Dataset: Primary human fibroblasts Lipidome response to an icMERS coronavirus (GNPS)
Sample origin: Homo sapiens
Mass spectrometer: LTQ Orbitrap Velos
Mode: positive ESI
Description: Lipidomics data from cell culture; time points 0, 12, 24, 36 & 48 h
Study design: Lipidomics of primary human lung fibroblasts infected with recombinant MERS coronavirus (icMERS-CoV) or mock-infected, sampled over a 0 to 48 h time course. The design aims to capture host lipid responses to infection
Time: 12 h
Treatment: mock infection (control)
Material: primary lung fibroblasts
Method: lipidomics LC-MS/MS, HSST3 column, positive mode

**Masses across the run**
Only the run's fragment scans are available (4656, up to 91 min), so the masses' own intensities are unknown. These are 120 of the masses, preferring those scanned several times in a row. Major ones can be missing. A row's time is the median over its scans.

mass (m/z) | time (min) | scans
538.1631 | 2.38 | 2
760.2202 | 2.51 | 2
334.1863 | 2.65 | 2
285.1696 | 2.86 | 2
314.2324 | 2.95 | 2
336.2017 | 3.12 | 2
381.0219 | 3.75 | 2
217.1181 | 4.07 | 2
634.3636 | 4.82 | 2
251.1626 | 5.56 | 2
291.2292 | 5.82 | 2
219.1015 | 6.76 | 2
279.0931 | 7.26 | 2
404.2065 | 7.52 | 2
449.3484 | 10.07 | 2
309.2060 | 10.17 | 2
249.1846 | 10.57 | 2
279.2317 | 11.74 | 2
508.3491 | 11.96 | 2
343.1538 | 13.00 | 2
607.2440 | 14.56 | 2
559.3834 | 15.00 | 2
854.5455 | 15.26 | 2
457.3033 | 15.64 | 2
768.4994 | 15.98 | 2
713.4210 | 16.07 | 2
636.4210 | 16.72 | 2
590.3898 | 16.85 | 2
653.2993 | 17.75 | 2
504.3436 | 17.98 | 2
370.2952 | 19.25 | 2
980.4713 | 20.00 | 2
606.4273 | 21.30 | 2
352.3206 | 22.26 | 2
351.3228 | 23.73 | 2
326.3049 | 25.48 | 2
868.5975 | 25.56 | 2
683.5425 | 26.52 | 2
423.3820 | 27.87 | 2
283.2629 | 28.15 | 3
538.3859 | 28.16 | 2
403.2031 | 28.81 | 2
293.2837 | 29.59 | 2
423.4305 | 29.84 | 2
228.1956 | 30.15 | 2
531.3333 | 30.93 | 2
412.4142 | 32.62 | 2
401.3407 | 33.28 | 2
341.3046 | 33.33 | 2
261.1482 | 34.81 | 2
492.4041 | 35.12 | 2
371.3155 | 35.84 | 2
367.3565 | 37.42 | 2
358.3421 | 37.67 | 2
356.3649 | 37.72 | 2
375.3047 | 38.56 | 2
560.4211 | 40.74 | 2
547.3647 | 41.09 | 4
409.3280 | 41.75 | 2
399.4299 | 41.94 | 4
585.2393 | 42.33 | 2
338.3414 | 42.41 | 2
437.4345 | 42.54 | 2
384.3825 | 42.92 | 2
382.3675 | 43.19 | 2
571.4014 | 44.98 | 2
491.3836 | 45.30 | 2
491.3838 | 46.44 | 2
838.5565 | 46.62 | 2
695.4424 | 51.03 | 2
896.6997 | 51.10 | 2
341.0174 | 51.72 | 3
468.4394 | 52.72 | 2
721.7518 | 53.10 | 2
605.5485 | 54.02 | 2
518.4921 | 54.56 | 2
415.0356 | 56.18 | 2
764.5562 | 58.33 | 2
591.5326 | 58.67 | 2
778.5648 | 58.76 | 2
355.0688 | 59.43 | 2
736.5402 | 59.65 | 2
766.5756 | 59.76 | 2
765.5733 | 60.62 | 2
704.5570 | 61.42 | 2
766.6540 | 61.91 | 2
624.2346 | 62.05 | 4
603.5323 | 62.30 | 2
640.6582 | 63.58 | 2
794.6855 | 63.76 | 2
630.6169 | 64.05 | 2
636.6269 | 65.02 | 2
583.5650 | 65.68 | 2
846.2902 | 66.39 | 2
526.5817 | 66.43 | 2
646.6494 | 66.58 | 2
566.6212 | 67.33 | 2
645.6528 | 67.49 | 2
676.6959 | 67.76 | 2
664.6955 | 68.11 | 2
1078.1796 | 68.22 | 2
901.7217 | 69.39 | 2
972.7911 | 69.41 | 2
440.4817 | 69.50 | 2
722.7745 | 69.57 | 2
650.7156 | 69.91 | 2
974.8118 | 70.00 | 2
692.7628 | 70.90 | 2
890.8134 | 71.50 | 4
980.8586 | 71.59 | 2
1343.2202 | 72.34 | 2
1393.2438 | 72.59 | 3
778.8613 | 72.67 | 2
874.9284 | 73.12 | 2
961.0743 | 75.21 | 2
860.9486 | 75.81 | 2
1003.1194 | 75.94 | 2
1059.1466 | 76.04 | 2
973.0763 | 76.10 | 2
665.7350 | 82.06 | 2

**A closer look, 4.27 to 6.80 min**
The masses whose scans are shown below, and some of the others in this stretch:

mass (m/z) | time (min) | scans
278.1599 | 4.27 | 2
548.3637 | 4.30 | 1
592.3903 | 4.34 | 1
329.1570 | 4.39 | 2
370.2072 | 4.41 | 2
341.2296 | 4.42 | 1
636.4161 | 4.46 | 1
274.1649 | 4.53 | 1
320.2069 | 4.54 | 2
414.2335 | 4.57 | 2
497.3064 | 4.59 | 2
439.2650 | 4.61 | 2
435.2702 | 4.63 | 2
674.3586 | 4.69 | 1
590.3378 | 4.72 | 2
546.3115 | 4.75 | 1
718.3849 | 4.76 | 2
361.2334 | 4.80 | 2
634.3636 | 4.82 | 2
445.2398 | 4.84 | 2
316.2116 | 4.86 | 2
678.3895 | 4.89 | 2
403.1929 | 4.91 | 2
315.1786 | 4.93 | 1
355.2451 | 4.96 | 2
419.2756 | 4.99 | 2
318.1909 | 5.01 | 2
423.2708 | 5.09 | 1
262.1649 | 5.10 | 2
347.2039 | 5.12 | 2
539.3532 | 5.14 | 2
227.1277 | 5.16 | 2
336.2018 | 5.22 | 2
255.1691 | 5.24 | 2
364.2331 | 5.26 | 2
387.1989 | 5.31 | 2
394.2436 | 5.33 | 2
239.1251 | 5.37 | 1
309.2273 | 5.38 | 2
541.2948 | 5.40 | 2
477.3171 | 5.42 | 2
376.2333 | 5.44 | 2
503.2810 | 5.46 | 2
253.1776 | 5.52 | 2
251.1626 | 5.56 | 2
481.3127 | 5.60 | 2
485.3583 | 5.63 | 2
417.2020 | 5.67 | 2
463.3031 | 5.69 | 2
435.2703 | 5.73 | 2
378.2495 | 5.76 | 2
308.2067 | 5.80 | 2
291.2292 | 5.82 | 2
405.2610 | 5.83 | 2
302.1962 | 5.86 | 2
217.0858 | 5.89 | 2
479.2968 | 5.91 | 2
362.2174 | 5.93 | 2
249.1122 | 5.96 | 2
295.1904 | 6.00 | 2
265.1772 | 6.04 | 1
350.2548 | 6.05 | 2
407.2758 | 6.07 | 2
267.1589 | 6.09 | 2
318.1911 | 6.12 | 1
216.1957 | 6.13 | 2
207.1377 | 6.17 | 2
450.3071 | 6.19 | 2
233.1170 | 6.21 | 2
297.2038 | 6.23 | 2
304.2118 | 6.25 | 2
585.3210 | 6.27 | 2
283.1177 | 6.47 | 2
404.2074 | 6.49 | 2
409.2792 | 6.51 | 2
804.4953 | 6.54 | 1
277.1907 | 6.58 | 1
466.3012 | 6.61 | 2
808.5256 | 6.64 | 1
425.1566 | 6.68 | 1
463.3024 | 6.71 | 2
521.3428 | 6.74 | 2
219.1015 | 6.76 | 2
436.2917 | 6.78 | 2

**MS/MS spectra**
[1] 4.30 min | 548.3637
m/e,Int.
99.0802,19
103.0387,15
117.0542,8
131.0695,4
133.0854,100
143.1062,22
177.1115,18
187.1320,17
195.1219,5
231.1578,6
Ion C24H54NO12+, likely [M+NH4]+ of C24H50O12; structure open. Likely class: Organooxygen compounds.
Fragment ions:
99.0802 C6H11O+
103.0387 C4H7O3+
117.0542 C5H9O3+
131.0695 C6H11O3+
133.0854 C6H13O3+
143.1062 C8H15O2+
177.1115 C8H17O4+
187.1320 C10H19O3+
195.1219 C8H19O5+
231.1578 C12H23O4+

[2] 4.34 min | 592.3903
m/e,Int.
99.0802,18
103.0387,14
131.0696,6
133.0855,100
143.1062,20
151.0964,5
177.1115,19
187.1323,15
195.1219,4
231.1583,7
Best ion formula, uncertain: C26H58NO13+.
Fragment ions:
99.0802 C6H11O+
103.0387 C4H7O3+
131.0696 C6H11O3+
133.0855 C6H13O3+
143.1062 C8H15O2+
151.0964 C6H15O4+
177.1115 C8H17O4+
187.1323 C10H19O3+
195.1219 C8H19O5+
231.1583 C12H23O4+
Possible structures for C26H54O13 [M+NH4]+ (probability):
OCCOCCOCCOCCOCCOCCCCOCCOCCOCCOCCOCCOCCO (15%)
not listed (85%)

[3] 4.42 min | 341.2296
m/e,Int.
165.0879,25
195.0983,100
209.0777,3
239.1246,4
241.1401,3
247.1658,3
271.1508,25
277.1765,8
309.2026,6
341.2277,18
Ranked ion formulas (unconfirmed): C17H34NaO5+ 0.10. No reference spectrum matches.

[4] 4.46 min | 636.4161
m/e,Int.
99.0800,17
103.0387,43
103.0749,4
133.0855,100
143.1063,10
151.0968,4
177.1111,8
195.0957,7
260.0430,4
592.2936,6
Best ion formula, uncertain: C28H62NO14+.
Fragment ions:
99.0800 C6H11O+
103.0387 C4H7O3+
103.0749 C5H11O2+
133.0855 C6H13O3+
143.1063 C8H15O2+
151.0968 C6H15O4+
177.1111 C8H17O4+
Possible structures for C28H58O14 [M+NH4]+ (probability):
OCCOCCOCCOCCOCCOCCOCCCCOCCOCCOCCOCCOCCOCCO (in silico) (8%)
OCCOCCOCCOCCOCCOCCCCOCCOCCOCCOCCOCCOCCOCCO (in silico) (3%)
not listed (89%)

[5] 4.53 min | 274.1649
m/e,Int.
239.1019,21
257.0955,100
Composition C13H24NO5+; not identified further. This scan alone may not settle the call. Some main peaks are unassigned, so the spectrum may be mixed.

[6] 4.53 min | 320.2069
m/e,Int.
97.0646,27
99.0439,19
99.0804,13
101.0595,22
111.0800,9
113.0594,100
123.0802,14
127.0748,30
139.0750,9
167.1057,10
Ion C15H30NO6+, likely [M+NH4]+ of C15H26O6; structure open.
Fragment ions:
97.0646 C6H9O+
99.0439 C5H7O2+
99.0804 C6H11O+
101.0595 C5H9O2+
111.0800 C7H11O+
113.0594 C6H9O2+
123.0802 C8H11O+
127.0748 C7H11O2+
139.0750 C8H11O2+
167.1057 C10H15O2+
Possible structures for C15H26O6 [M+NH4]+ (probability):
CC1(C)OCC(C2OC(C)(C)OC2C2COC(C)(C)O2)O1 (21%)
not listed (79%)

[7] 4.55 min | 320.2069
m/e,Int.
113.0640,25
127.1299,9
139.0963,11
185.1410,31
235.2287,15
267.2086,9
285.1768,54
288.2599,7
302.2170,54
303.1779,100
Composition C15H30NO6+; not identified further. This scan alone may not settle the call.

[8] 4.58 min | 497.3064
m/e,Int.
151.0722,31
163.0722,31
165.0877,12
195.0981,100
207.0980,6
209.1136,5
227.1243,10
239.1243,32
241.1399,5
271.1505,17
Ranked ion formulas (unconfirmed): C22H45N2O10+ 0.09. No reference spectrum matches.

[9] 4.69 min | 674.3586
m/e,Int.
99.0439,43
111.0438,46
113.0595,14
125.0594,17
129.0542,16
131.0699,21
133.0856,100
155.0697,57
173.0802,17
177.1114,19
Ion C29H56NO16+, likely [M+NH4]+ of C29H52O16; structure open.
Fragment ions:
99.0439 C5H7O2+
111.0438 C6H7O2+
113.0595 C6H9O2+
125.0594 C7H9O2+
129.0542 C6H9O3+
131.0699 C6H11O3+
133.0856 C6H13O3+
155.0697 C8H11O3+
173.0802 C8H13O4+
177.1114 C8H17O4+

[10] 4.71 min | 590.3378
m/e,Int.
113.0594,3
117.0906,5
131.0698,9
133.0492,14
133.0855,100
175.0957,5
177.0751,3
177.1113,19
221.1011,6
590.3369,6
Ion C25H52NO14+, likely [M+NH4]+ of C25H48O14; structure open.
Fragment ions:
117.0906 C6H13O2+
131.0698 C6H11O3+
133.0492 C5H9O4+
133.0855 C6H13O3+
175.0957 C8H15O4+
177.1113 C8H17O4+
221.1011 C9H17O6+
590.3369 precursor
Possible structures (probability):
C=COCCOCCOCCOCCOCCOCCOCCOCCOCCOCCOCCOC(=O)O as [M+NH4]+ (in silico) (7%)
NCCOCCOCCOCCOCCOCCOCCOCCOCCOCCOCCOCCOC(=O)O as [M+H]+ (6%)
C=COC(=O)OCCOCCOCCOCCOCCOCCOCCOCCOCCOCCOCCO as [M+NH4]+ (in silico) (4%)
not listed (83%)

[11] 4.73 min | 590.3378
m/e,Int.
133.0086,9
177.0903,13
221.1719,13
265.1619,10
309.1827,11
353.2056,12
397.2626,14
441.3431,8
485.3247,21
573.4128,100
Composition C25H52NO14+; not identified further. This scan alone may not settle the call. Some main peaks are unassigned, so the spectrum may be mixed.

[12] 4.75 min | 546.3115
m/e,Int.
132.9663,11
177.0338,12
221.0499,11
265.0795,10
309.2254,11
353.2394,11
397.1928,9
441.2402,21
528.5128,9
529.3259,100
Best ion formula, uncertain: C23H48NO13+. This scan alone may not settle the call. Some main peaks are unassigned, so the spectrum may be mixed.

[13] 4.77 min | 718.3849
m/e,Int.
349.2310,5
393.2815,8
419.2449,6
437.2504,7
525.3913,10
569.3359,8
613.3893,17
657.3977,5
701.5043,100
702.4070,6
Best ion formula, uncertain: C31H60NO17+. This scan alone may not settle the call. Some main peaks are unassigned, so the spectrum may be mixed.

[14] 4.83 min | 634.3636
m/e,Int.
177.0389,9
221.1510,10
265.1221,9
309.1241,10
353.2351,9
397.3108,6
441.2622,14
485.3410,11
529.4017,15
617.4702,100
Composition C27H56NO15+; not identified further. This scan alone may not settle the call. Some main peaks are unassigned, so the spectrum may be mixed.

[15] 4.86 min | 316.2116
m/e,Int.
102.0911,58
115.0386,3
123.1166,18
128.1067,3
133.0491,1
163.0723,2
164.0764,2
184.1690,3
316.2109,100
Ion C16H30NO5+, likely [M+H]+ of C16H29NO5; structure open. Likely class: Fatty Acyls.
Fragment ions:
102.0911 C5H12NO+
115.0386 C5H7O3+
123.1166 C9H15+
128.1067 C7H14NO+
184.1690 C11H22NO+
316.2109 precursor
Possible structures for C16H29NO5 [M+H]+ (probability):
COC(=O)CCC(=O)OCCN1C(C)(C)CC(O)CC1(C)C (11%)
CC1(C)CC(OC(=O)CCCC(=O)O)CC(C)(C)N1CCO (in silico) (3%)
COC(=O)CCC(=O)OC1CC(C)(C)N(CCO)C(C)(C)C1 (in silico) (3%)
not listed (83%)

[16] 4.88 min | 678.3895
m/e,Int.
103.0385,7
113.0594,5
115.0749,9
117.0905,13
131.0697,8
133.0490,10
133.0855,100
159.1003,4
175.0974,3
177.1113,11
Ion C29H60NO16+, likely [M+NH4]+ of C29H56O16; structure open.
Fragment ions:
103.0385 C4H7O3+
113.0594 C6H9O2+
115.0749 C6H11O2+
117.0905 C6H13O2+
131.0697 C6H11O3+
133.0490 C5H9O4+
133.0855 C6H13O3+
159.1003 C8H15O3+
177.1113 C8H17O4+
Possible structures for C29H56O16 [M+NH4]+ (probability):
C=COCCOCCOCCOCCOCCOCCOCCOCCOCCOCCOCCOCCOCCOC(=O)O (in silico) (7%)
CC(C)(C)OC(=O)COCCOCCOCCOCCOCCOCCOCCOCCOCCOCCOCCOC(=O)O (in silico) (5%)
not listed (88%)

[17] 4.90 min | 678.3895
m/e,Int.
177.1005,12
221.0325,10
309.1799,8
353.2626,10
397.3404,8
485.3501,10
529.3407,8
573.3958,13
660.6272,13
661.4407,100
Composition C29H60NO16+; not identified further. This scan alone may not settle the call. Some main peaks are unassigned, so the spectrum may be mixed.

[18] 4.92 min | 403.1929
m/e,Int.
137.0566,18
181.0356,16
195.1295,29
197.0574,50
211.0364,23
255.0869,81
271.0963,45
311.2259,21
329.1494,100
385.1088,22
Best ion formula, uncertain: C17H32NaO9+. This scan alone may not settle the call. Some main peaks are unassigned, so the spectrum may be mixed.

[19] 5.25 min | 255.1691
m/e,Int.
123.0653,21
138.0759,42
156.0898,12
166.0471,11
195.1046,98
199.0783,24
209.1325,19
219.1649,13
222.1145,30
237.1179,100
Best ion formula, uncertain: C13H23N2O3+. This scan alone may not settle the call. Some main peaks are unassigned, so the spectrum may be mixed.

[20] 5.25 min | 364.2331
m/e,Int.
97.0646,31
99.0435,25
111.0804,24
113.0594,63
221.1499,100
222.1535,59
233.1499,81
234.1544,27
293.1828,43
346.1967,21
Formula: undetermined. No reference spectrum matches.

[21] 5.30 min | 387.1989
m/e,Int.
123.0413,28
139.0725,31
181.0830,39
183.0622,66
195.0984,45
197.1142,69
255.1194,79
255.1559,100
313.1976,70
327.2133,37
Neutral losses: C2H2O3 to 313.1976, C5H8O4 to 255.1559. Formula: undetermined. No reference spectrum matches.

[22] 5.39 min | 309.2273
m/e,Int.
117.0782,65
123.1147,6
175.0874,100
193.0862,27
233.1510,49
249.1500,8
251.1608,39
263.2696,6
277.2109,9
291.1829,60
Best ion formula, uncertain: C15H33O6+. This scan alone may not settle the call. Some main peaks are unassigned, so the spectrum may be mixed.

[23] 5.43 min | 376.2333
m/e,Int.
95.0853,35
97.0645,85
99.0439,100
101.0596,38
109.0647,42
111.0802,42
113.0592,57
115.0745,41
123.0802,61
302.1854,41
Composition C18H34NO7+; not identified further. This scan alone may not settle the call.
Fragment ions:
95.0853 C7H11+
97.0645 C6H9O+
99.0439 C5H7O2+
101.0596 C5H9O2+
109.0647 C7H9O+
111.0802 C7H11O+
113.0592 C6H9O2+
115.0745 C6H11O2+
123.0802 C8H11O+

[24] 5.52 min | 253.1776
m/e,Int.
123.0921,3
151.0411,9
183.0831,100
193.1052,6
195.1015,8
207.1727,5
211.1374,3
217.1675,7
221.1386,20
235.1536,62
Best ion formula, uncertain: C15H25O3+. This scan alone may not settle the call. Some main peaks are unassigned, so the spectrum may be mixed.

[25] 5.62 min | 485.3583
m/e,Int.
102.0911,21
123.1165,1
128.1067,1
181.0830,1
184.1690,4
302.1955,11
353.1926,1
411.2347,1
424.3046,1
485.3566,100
Ion C26H49N2O6+, likely [M+H]+ of C26H48N2O6; structure open.
Fragment ions:
102.0911 C5H12NO+
123.1165 C9H15+
128.1067 C7H14NO+
184.1690 C11H22NO+
302.1955 C15H28NO5+
485.3566 precursor
Possible structures for C26H48N2O6 [M+H]+ (probability):
CC1(C)CC(OC(=O)CCC(=O)OC2CC(C)(C)N(CCO)C(C)(C)C2)CC(C)(C)N1CCO (49%)
CCON1C(C)(C)CC(OC(=O)CCC(=O)OC2CC(C)(C)N(OCC)C(C)(C)C2)CC1(C)C (8%)
not listed (43%)

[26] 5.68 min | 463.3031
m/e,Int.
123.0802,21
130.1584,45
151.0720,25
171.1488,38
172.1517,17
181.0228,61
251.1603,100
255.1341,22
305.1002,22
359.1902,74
Fragments with one fitting formula: 130.1584 C8H20N+. Formula: undetermined. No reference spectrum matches.

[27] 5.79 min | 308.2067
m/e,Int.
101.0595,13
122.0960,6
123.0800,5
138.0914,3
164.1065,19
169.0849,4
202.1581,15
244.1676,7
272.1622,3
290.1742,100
Formula: undetermined. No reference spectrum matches.

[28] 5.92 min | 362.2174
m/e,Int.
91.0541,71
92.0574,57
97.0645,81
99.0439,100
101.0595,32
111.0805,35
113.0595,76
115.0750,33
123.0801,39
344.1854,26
Ion C17H32NO7+, likely [M+NH4]+ of C17H28O7; structure open.
Fragment ions:
91.0541 C7H7+
97.0645 C6H9O+
99.0439 C5H7O2+
101.0595 C5H9O2+
111.0805 C7H11O+
113.0595 C6H9O2+
115.0750 C6H11O2+
123.0801 C8H11O+
Possible structures for C17H28O7 [M+NH4]+ (probability):
C=C(C)C(O)(C1COC(C)(C)O1)C(OC(C)=O)C1COC(C)(C)O1 (6%)
Monic acid A, CC(=CC(=O)O)CC1OCC(CC2OC2C(C)C(C)O)C(O)C1O (5%)
not listed (89%)

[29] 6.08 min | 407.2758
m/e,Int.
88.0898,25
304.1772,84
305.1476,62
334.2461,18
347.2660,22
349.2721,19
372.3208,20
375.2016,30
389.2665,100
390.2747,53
Neutral losses: H2O to 389.2665. Formula: undetermined. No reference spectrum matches.

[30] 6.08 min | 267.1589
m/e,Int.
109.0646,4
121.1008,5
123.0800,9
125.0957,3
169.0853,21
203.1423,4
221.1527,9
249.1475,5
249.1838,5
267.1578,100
Ion C15H23O4+, likely [M+H]+ of C15H22O4; structure open.
Fragment ions:
109.0646 C7H9O+
121.1008 C9H13+
123.0800 C8H11O+
125.0957 C8H13O+
169.0853 C9H13O3+ (loss of C6H10O)
203.1423 C14H19O+ (loss of CH2O2 + H2O)
221.1527 C14H21O2+ (loss of CH2O2)
249.1475 C15H21O3+ (loss of H2O)
267.1578 precursor

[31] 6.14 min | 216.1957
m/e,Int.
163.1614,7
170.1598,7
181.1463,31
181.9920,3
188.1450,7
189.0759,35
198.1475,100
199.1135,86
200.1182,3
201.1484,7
Best ion formula, uncertain: C12H26NO2+. Some main peaks are unassigned, so the spectrum may be mixed.

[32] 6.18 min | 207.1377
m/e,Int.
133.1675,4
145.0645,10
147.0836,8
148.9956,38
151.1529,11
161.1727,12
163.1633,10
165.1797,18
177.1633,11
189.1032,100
Composition C13H19O2+; not identified further. This scan alone may not settle the call. Some main peaks are unassigned, so the spectrum may be mixed.

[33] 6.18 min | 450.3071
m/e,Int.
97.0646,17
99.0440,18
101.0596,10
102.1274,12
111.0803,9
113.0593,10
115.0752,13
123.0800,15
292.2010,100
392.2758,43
Fragments with one fitting formula: 102.1274 C6H16N+. Formula: undetermined. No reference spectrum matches.

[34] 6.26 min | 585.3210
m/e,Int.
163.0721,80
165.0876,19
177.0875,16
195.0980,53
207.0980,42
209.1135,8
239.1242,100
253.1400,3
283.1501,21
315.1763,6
Ranked ion formulas (unconfirmed): C28H50NaO11+ 0.10. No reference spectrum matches.

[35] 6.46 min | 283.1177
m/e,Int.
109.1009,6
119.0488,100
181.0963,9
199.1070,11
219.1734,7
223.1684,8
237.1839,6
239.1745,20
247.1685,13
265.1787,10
Ion C14H19O6+, likely [M+H]+ of C14H18O6; structure open.
Fragment ions:
109.1009 C8H13+
119.0488 C8H7O+

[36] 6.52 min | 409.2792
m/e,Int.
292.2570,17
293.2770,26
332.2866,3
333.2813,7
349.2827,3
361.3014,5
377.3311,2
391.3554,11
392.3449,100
Best ion formula, uncertain: C21H37N4O4+. This ion alone may not settle the call. Some main peaks are unassigned, so the spectrum may be mixed.

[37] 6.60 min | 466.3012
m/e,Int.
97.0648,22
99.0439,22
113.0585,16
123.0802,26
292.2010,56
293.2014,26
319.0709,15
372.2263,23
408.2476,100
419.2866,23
Formula: undetermined. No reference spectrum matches.

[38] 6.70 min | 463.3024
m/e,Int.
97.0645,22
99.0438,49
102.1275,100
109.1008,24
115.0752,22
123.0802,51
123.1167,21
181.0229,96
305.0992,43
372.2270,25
Fragments with one fitting formula: 123.1167 C9H15+, 109.1008 C8H13+, 102.1275 C6H16N+. Formula: undetermined. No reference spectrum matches.

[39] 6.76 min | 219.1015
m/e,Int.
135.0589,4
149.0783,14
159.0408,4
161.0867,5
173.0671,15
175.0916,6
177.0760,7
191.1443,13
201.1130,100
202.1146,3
Composition C13H15O3+; not identified further. This scan alone may not settle the call. Some main peaks are unassigned, so the spectrum may be mixed.

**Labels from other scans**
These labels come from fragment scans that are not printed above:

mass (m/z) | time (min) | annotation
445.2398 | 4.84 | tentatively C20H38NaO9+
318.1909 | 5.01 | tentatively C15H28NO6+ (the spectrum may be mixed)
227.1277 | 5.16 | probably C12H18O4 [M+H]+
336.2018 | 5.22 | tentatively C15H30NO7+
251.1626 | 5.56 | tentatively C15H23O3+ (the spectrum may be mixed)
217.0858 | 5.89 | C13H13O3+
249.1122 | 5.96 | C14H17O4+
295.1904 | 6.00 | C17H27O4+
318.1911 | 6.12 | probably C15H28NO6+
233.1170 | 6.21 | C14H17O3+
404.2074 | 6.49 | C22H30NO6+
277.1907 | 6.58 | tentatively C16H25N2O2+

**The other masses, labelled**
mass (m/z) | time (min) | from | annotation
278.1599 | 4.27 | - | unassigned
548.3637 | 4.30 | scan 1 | probably C24H50O12 [M+NH4]+
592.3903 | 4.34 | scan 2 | tentatively C26H58NO13+
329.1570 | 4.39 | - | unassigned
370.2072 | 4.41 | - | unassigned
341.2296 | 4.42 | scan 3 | unassigned
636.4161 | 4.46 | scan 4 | tentatively C28H62NO14+
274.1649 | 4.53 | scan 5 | probably C13H24NO5+ (the spectrum may be mixed)
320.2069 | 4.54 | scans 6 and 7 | probably C15H26O6 [M+NH4]+
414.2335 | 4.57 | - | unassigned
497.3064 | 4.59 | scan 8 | unassigned
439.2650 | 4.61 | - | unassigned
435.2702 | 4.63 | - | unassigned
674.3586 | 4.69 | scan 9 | probably C29H52O16 [M+NH4]+
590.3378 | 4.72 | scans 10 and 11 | probably C25H48O14 [M+NH4]+
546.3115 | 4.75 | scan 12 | tentatively C23H48NO13+ (the spectrum may be mixed)
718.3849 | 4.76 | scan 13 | tentatively C31H60NO17+ (the spectrum may be mixed)
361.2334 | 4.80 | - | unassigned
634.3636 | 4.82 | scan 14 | probably C27H56NO15+ (the spectrum may be mixed)
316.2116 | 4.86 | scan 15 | probably C16H29NO5 [M+H]+
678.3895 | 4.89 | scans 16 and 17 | probably C29H56O16 [M+NH4]+
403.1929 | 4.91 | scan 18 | tentatively C17H32NaO9+ (the spectrum may be mixed)
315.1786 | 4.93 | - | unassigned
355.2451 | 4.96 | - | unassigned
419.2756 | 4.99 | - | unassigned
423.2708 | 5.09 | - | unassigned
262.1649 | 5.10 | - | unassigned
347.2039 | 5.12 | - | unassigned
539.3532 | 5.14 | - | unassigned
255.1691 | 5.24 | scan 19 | tentatively C13H23N2O3+ (the spectrum may be mixed)
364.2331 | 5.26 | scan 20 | unassigned
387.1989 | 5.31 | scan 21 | unassigned
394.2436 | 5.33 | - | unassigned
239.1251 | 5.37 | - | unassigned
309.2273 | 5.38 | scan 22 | tentatively C15H33O6+ (the spectrum may be mixed)
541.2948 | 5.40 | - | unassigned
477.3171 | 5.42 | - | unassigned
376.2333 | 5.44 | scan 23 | probably C18H34NO7+
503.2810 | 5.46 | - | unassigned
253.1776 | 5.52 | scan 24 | tentatively C15H25O3+ (the spectrum may be mixed)
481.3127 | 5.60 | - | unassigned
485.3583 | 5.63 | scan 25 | probably C26H48N2O6 [M+H]+
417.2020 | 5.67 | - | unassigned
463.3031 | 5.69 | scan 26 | unassigned
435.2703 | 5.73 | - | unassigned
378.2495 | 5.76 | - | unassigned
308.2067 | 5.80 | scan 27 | unassigned
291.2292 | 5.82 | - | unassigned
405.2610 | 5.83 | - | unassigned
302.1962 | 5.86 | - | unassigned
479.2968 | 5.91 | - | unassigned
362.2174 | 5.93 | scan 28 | probably C17H28O7 [M+NH4]+
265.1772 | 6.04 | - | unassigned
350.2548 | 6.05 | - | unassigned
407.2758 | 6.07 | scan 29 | unassigned
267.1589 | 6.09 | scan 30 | probably C15H22O4 [M+H]+
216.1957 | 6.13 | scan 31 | tentatively C12H26NO2+ (the spectrum may be mixed)
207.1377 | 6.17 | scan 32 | probably C13H19O2+ (the spectrum may be mixed)
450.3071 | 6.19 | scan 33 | unassigned
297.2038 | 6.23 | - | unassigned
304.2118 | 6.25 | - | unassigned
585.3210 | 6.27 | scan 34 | unassigned
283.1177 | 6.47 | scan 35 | probably C14H18O6 [M+H]+
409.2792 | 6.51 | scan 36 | tentatively C21H37N4O4+ (the spectrum may be mixed)
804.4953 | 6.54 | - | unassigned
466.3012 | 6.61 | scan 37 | unassigned
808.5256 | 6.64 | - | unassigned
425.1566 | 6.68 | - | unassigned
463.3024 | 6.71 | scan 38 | unassigned
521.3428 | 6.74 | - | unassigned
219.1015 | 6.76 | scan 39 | probably C13H15O3+ (the spectrum may be mixed)
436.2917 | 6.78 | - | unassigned